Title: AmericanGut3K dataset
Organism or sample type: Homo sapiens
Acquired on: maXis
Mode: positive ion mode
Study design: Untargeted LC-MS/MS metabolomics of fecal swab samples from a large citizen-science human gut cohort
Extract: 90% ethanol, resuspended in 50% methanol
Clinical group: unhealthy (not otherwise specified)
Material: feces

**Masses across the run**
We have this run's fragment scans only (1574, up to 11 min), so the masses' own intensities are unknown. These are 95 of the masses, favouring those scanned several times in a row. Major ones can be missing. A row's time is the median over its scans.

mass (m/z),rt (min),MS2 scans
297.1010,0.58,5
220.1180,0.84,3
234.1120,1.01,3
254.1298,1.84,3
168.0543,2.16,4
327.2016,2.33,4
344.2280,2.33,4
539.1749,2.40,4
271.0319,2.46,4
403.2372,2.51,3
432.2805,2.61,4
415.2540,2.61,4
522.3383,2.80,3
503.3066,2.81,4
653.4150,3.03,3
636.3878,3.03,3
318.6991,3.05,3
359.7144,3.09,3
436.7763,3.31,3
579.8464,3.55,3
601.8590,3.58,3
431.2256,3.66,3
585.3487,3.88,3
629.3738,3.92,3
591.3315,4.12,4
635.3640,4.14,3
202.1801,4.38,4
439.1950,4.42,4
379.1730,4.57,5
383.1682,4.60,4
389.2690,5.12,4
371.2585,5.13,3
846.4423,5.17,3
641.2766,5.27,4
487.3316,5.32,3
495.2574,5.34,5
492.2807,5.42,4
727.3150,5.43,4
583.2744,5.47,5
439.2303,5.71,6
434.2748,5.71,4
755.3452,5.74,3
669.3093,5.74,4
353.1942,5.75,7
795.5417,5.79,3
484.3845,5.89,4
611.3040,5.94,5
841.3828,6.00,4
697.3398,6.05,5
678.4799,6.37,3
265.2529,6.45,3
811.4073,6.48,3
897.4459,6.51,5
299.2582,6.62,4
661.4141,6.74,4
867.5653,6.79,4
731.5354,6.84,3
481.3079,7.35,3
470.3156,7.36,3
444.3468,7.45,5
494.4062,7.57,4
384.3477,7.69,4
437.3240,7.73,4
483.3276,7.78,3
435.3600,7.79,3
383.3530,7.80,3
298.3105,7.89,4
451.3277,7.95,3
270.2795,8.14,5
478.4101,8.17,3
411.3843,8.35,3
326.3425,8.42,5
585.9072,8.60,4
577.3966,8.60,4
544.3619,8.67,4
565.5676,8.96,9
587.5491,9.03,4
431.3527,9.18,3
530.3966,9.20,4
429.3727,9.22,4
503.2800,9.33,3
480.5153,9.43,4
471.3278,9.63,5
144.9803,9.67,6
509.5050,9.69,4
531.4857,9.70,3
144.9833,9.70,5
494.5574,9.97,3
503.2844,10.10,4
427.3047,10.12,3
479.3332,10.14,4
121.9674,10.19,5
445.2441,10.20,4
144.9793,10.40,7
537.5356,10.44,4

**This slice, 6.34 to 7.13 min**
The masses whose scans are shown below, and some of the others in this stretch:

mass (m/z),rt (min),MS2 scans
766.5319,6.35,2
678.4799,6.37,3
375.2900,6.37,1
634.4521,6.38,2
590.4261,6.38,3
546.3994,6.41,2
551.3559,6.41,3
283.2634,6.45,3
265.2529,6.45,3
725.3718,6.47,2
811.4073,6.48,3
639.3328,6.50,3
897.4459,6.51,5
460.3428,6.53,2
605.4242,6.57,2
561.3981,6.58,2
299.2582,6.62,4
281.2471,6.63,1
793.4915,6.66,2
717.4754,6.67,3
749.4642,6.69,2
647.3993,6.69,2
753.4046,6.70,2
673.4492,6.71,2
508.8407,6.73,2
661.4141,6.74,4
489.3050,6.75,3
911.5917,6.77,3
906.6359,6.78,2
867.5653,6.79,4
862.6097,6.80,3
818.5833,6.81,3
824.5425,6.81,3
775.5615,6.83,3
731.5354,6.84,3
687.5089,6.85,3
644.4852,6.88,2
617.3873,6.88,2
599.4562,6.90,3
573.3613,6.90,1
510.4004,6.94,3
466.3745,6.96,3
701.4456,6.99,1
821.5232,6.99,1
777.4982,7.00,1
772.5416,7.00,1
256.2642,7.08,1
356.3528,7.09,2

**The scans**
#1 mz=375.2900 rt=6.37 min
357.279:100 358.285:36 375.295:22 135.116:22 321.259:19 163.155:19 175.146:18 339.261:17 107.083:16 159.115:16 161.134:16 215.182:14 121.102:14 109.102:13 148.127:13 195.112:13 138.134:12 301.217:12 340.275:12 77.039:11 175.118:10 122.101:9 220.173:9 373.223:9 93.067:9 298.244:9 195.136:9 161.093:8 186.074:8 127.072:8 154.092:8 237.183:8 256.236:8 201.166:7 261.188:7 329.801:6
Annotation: The ion is C24H39O3+.
Annotated peaks: 358.285 C24H38O2+• | 357.279 C24H37O2+ loss of H2O | 340.275 C24H36O+• | 321.259 C24H33+ loss of 3 H2O | 301.217 C20H29O2+ loss of C4H10O | 237.183 C15H25O2+ | 135.116 C10H15+ | 77.039 C6H5+

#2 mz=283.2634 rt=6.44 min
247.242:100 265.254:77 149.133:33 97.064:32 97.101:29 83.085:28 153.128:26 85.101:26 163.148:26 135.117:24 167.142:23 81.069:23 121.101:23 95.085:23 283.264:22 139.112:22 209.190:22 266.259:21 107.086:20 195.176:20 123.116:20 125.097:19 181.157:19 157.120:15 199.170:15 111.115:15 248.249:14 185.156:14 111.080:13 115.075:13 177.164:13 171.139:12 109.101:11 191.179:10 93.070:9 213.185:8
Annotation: The ion is C18H35O2+.
Annotated peaks: 283.264 C18H35O2+ precursor | 247.242 C18H31+ loss of 2 H2O | 213.185 C13H25O2+ loss of C5H10 | 209.190 C14H25O+ loss of C4H10O | 199.170 C12H23O2+ loss of C6H12 | 181.157 C12H21O+ | 153.128 C10H17O+ | 149.133 C11H17+ | 139.112 C9H15O+ | 135.117 C10H15+ | 125.097 C8H13O+ | 123.116 C9H15+ | 121.101 C9H13+ | 115.075 C6H11O2+ | 111.080 C7H11O+ | 109.101 C8H13+ | 107.086 C8H11+ | 97.101 C7H13+ | 97.064 C6H9O+ | 95.085 C7H11+ | 93.070 C7H9+ | 85.101 C6H13+ | 83.085 C6H11+ | 81.069 C6H9+

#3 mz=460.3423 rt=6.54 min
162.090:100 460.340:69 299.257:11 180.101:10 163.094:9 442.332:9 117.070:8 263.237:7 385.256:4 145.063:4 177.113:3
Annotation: Tentative composition C28H46NO4+.
Annotated peaks: 460.340 C28H46NO4+ precursor | 442.332 C28H44NO3+ loss of H2O | 299.257 C18H35O3+ | 263.237 C18H31O+ | 180.101 C10H14NO2+ | 162.090 C10H12NO+ | 117.070 C9H9+

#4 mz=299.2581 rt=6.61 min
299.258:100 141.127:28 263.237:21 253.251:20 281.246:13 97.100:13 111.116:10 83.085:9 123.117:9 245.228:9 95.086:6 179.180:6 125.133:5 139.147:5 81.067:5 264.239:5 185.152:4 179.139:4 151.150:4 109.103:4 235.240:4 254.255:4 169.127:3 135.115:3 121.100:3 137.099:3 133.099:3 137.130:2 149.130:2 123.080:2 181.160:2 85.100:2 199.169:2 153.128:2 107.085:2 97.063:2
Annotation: The ion is C18H35O3+.
Annotated peaks: 299.258 C18H35O3+ precursor | 281.246 C18H33O2+ loss of H2O | 263.237 C18H31O+ loss of 2 H2O | 253.251 C17H33O+ loss of CH2O2 | 199.169 C12H23O2+ | 179.180 C13H23+ | 141.127 C9H17O+ | 139.147 C10H19+ | 125.133 C9H17+ | 123.117 C9H15+ | 123.080 C8H11O+ | 121.100 C9H13+ | 111.116 C8H15+ | 107.085 C8H11+ | 97.100 C7H13+ | 95.086 C7H11+ | 85.100 C6H13+ | 83.085 C6H11+

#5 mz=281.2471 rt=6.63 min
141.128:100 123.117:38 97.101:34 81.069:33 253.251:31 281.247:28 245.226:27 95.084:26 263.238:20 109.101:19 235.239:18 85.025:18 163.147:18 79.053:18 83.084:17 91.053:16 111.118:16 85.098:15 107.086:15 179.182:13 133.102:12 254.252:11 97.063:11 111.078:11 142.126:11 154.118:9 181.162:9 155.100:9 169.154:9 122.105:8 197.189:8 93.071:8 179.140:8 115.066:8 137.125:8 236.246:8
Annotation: The ion is C18H33O2+.
Annotated peaks: 281.247 C18H33O2+ precursor | 263.238 C18H31O+ loss of H2O | 253.251 C17H33O+ loss of CO | 245.226 C18H29+ loss of 2 H2O | 197.189 C13H25O+ loss of C5H8O | 163.147 C12H19+ | 141.128 C9H17O+ | 133.102 C10H13+ | 123.117 C9H15+ | 109.101 C8H13+ | 107.086 C8H11+ | 97.101 C7H13+ | 83.084 C6H11+ | 81.069 C6H9+

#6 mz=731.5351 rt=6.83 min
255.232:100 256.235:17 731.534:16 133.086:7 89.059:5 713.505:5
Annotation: Tentative composition C37H77O13+. The selected precursor is its M+2 isotope peak.

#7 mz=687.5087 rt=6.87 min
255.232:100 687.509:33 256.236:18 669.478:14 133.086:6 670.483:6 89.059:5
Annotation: Tentative composition C35H73O12+. The selected precursor is its M+2 isotope peak.

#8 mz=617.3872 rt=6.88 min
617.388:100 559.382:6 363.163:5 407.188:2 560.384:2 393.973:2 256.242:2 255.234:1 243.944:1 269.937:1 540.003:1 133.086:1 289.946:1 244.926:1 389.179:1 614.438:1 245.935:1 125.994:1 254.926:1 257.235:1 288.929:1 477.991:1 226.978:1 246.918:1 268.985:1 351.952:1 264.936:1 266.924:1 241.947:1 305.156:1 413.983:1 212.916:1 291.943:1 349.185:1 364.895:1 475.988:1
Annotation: Tentative composition C30H58NaO11+. A better scan would help confirm this.

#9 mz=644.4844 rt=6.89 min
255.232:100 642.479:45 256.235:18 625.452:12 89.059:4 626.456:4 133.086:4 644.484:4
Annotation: Tentative composition C34H71KNO7+. This ion alone may not settle the call.
Annotated peaks: 255.232 C16H31O2+

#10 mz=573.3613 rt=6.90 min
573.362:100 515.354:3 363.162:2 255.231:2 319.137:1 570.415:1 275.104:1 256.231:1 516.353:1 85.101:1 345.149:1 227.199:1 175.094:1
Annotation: Likely formula C28H54O10 ([M+Na]+, ion C28H54NaO10+).
Possible structures for C28H54O10 [M+Na]+ (probability): CCCCCCCCCCCCCC(=O)OCCOCCOCCOCCOCCOCCOCC(=O)O (in silico) (0.22) | none of these (0.78)
Annotated peaks: 573.362 C28H54NaO10+ precursor | 363.162 C14H28NaO9+ | 345.149 C14H26NaO8+ | 255.231 C16H31O2+ | 227.199 C14H27O2+ | 85.101 C6H13+

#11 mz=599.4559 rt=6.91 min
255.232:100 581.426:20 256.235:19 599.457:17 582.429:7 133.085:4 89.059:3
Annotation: Tentative composition C31H65O10+. The selected precursor is its M+2 isotope peak.

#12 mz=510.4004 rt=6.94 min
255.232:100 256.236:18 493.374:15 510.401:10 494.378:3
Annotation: Tentatively CCCCCCCCCCCCCC(=O)OCCOCCOCCOCCOCCOCCO or a related isomer (C26H52O8, [M+NH4]+).
Annotated peaks: 510.401 C26H56NO8+ precursor | 493.374 C26H53O8+ loss of NH3 | 255.232 C16H31O2+

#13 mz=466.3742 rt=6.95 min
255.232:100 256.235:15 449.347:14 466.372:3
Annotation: Tentatively CCCCCCCCCCCCCC(=O)OCCOCCOCCOCCOCCO or a related isomer (C24H48O7, [M+NH4]+).
Annotated peaks: 466.372 C24H52NO7+ precursor | 449.347 C24H49O7+ loss of NH3 | 255.232 C16H31O2+

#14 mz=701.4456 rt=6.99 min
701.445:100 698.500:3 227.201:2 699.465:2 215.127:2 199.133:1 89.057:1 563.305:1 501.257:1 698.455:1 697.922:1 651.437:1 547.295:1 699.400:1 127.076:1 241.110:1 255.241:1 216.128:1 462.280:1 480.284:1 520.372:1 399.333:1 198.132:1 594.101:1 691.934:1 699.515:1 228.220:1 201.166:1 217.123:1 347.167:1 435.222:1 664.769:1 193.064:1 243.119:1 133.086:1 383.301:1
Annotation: Tentative composition C35H66NaO12+. This ion alone may not settle the call.

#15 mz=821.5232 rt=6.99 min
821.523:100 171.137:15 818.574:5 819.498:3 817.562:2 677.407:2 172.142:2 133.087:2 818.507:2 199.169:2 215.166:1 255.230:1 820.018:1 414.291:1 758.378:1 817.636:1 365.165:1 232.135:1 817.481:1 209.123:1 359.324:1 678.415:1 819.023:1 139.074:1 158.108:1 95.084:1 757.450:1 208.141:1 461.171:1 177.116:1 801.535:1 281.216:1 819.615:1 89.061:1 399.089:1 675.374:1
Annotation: Likely formula C40H78O15 ([M+Na]+, ion C40H78NaO15+). A better scan would help confirm this.
Possible structures for C40H78O15 [M+Na]+ (probability): CCCCCCCC(=O)OCCOCCOCCOCCOCCOCCOCCOCCOCCOCCOCCOCCOC(=O)CCCCCCC (0.19) | CCCCC(CC)C(=O)OCCOCCOCCOCCOCCOCCOCCOCCOCCOCCOCCOCCOC(=O)C(CC)CCCC (0.15) | CCCCCCCC(=O)OCCOCCOCCOCCOCCOCCOCCOCCOCCOCCOCCOCCOC(=O)C(CC)CCCC (0.05) | none of these (0.61)
Annotated peaks: 821.523 C40H78NaO15+ precursor | 677.407 C32H62NaO13+ | 255.230 C16H31O2+ | 199.169 C12H23O2+ | 171.137 C10H19O2+ | 139.074 C6H12NaO2+ | 89.061 C4H9O2+

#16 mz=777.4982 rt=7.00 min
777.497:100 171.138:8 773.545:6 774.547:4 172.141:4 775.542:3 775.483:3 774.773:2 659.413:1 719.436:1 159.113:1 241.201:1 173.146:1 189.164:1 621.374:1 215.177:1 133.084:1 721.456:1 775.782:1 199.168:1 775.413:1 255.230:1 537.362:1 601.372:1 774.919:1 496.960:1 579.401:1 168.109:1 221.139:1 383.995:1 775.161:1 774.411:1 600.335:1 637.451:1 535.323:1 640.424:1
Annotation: Tentative composition C38H74NaO14+. A better scan would help confirm this.

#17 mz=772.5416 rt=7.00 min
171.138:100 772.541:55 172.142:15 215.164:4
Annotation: Tentatively CCCCCCCC(=O)OCCOCCOCCOCCOCCOCCOCCOCCOCCOCCOCCOC(=O)CCCCCCC or a related isomer (C38H74O14, [M+NH4]+). A better scan would help confirm this.
Possible structures for C38H74O14 [M+NH4]+ (probability): CCCCCCCC(=O)OCCOCCOCCOCCOCCOCCOCCOCCOCCOCCOCCOC(=O)CCCCCCC (0.23) | CCCCCCCCCC(=O)OCCOCCOCCOCCOCCOCCOCCOCCOCCOCCOCCOC(=O)CCCCC (0.19) | CCCCCCCC(=O)OCCOCCOCCOCCOCCOCCOCCOCCOCCOCCOCCOC(=O)C(CC)CCCC (0.11) | CCCCC(CC)C(=O)OCCOCCOCCOCCOCCOCCOCCOCCOCCOCCOCCOC(=O)C(CC)CCCC (0.04) | none of these (0.43)
Annotated peaks: 772.541 C38H78NO14+ precursor | 215.164 C12H23O3+ | 171.138 C10H19O2+

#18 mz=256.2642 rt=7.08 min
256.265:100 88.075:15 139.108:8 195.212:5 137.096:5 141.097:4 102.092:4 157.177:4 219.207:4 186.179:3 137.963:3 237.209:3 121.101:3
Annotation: Likely formula C16H33NO ([M+H]+, ion C16H34NO+).

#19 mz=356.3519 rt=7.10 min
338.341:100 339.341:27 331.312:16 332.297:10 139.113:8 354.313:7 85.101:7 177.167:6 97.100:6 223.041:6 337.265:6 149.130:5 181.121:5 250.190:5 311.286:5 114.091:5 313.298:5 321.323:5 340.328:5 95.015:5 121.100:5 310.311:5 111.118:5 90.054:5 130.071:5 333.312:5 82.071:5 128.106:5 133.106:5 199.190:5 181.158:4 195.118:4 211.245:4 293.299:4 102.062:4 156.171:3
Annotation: Likely formula C22H45NO2 ([M+H]+, ion C22H46NO2+).
Annotated peaks: 338.341 C22H44NO+ loss of H2O | 310.311 C20H40NO+ loss of C2H6O | 181.158 C12H21O+ | 121.100 C9H13+ | 114.091 C6H12NO+ | 111.118 C8H15+ | 90.054 C3H8NO2+ | 85.101 C6H13+

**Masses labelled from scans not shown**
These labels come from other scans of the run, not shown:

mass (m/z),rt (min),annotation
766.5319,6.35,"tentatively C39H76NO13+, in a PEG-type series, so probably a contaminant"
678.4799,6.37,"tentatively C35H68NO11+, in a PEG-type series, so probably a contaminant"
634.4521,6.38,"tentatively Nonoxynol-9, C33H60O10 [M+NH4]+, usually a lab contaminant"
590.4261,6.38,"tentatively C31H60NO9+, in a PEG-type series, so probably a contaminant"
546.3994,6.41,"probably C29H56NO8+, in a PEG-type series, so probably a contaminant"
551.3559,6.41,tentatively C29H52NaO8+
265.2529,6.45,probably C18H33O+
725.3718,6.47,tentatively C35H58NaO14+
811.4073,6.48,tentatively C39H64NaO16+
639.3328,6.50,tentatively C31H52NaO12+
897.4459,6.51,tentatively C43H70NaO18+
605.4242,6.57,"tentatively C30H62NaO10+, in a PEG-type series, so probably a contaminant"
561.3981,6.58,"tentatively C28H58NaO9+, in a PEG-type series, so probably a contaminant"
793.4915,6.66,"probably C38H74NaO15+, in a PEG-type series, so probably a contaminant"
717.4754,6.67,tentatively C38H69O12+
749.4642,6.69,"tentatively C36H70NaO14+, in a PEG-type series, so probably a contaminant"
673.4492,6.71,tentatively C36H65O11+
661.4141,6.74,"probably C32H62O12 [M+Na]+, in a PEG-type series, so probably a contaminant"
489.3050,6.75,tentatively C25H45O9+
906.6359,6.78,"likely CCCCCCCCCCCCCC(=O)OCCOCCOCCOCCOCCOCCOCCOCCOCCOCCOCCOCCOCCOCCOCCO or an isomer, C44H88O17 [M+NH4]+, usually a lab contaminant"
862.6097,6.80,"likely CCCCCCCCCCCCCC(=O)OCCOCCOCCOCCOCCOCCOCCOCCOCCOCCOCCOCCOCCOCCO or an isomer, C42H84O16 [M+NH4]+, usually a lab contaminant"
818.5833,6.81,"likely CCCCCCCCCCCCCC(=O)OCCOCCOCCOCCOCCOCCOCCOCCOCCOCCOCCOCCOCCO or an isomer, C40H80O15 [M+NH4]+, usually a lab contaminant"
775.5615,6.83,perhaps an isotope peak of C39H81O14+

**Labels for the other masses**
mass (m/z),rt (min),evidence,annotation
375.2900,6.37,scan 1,C24H39O3+
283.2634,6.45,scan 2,C18H35O2+
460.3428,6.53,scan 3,tentatively C28H46NO4+
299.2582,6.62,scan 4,C18H35O3+
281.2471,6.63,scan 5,C18H33O2+
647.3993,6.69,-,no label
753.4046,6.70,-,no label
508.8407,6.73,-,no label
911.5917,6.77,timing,"probably [M+Na]+ of the molecule that gives 906.6359 (C44H88O17), usually a lab contaminant"
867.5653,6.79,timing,"probably [M+Na]+ of the molecule that gives 862.6097 (C42H84O16), usually a lab contaminant"
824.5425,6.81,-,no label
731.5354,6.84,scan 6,perhaps an isotope peak of C37H77O13+
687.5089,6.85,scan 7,perhaps an isotope peak of C35H73O12+
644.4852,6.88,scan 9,tentatively C34H71KNO7+
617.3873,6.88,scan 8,"tentatively C30H58NaO11+, in a PEG-type series, so probably a contaminant"
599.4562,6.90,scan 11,perhaps an isotope peak of C31H65O10+
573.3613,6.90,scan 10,"probably C28H54O10 [M+Na]+, in a PEG-type series, so probably a contaminant"
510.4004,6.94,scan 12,"tentatively CCCCCCCCCCCCCC(=O)OCCOCCOCCOCCOCCOCCO or an isomer, C26H52O8 [M+NH4]+, usually a lab contaminant"
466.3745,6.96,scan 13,"tentatively CCCCCCCCCCCCCC(=O)OCCOCCOCCOCCOCCO or an isomer, C24H48O7 [M+NH4]+, usually a lab contaminant"
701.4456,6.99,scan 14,tentatively C35H66NaO12+
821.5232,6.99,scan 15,probably C40H78O15 [M+Na]+
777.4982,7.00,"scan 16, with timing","probably [M+Na]+ of the molecule that gives 772.5416 (C38H74O14), usually a lab contaminant"
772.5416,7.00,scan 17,"tentatively CCCCCCCC(=O)OCCOCCOCCOCCOCCOCCOCCOCCOCCOCCOCCOC(=O)CCCCCCC or an isomer, C38H74O14 [M+NH4]+, usually a lab contaminant"
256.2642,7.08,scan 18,probably C16H33NO [M+H]+
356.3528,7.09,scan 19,probably C22H45NO2 [M+H]+

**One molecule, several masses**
- At 6.78 min, 2 masses probably come from one molecule, likely CCCCCCCCCCCCCC(=O)OCCOCCOCCOCCOCCOCCOCCOCCOCCOCCOCCOCCOCCOCCOCCO or an isomer (C44H88O17), usually a lab contaminant: 906.6359 [M+NH4]+ and 911.5917 [M+Na]+.
- At 6.80 min, 2 masses probably come from one molecule, likely CCCCCCCCCCCCCC(=O)OCCOCCOCCOCCOCCOCCOCCOCCOCCOCCOCCOCCOCCOCCO or an isomer (C42H84O16), usually a lab contaminant: 862.6097 [M+NH4]+ and 867.5653 [M+Na]+.
- At 7.00 min, 2 masses probably come from one molecule, tentatively CCCCCCCC(=O)OCCOCCOCCOCCOCCOCCOCCOCCOCCOCCOCCOC(=O)CCCCCCC or an isomer (C38H74O14), usually a lab contaminant: 772.5416 [M+NH4]+ and 777.4982 [M+Na]+.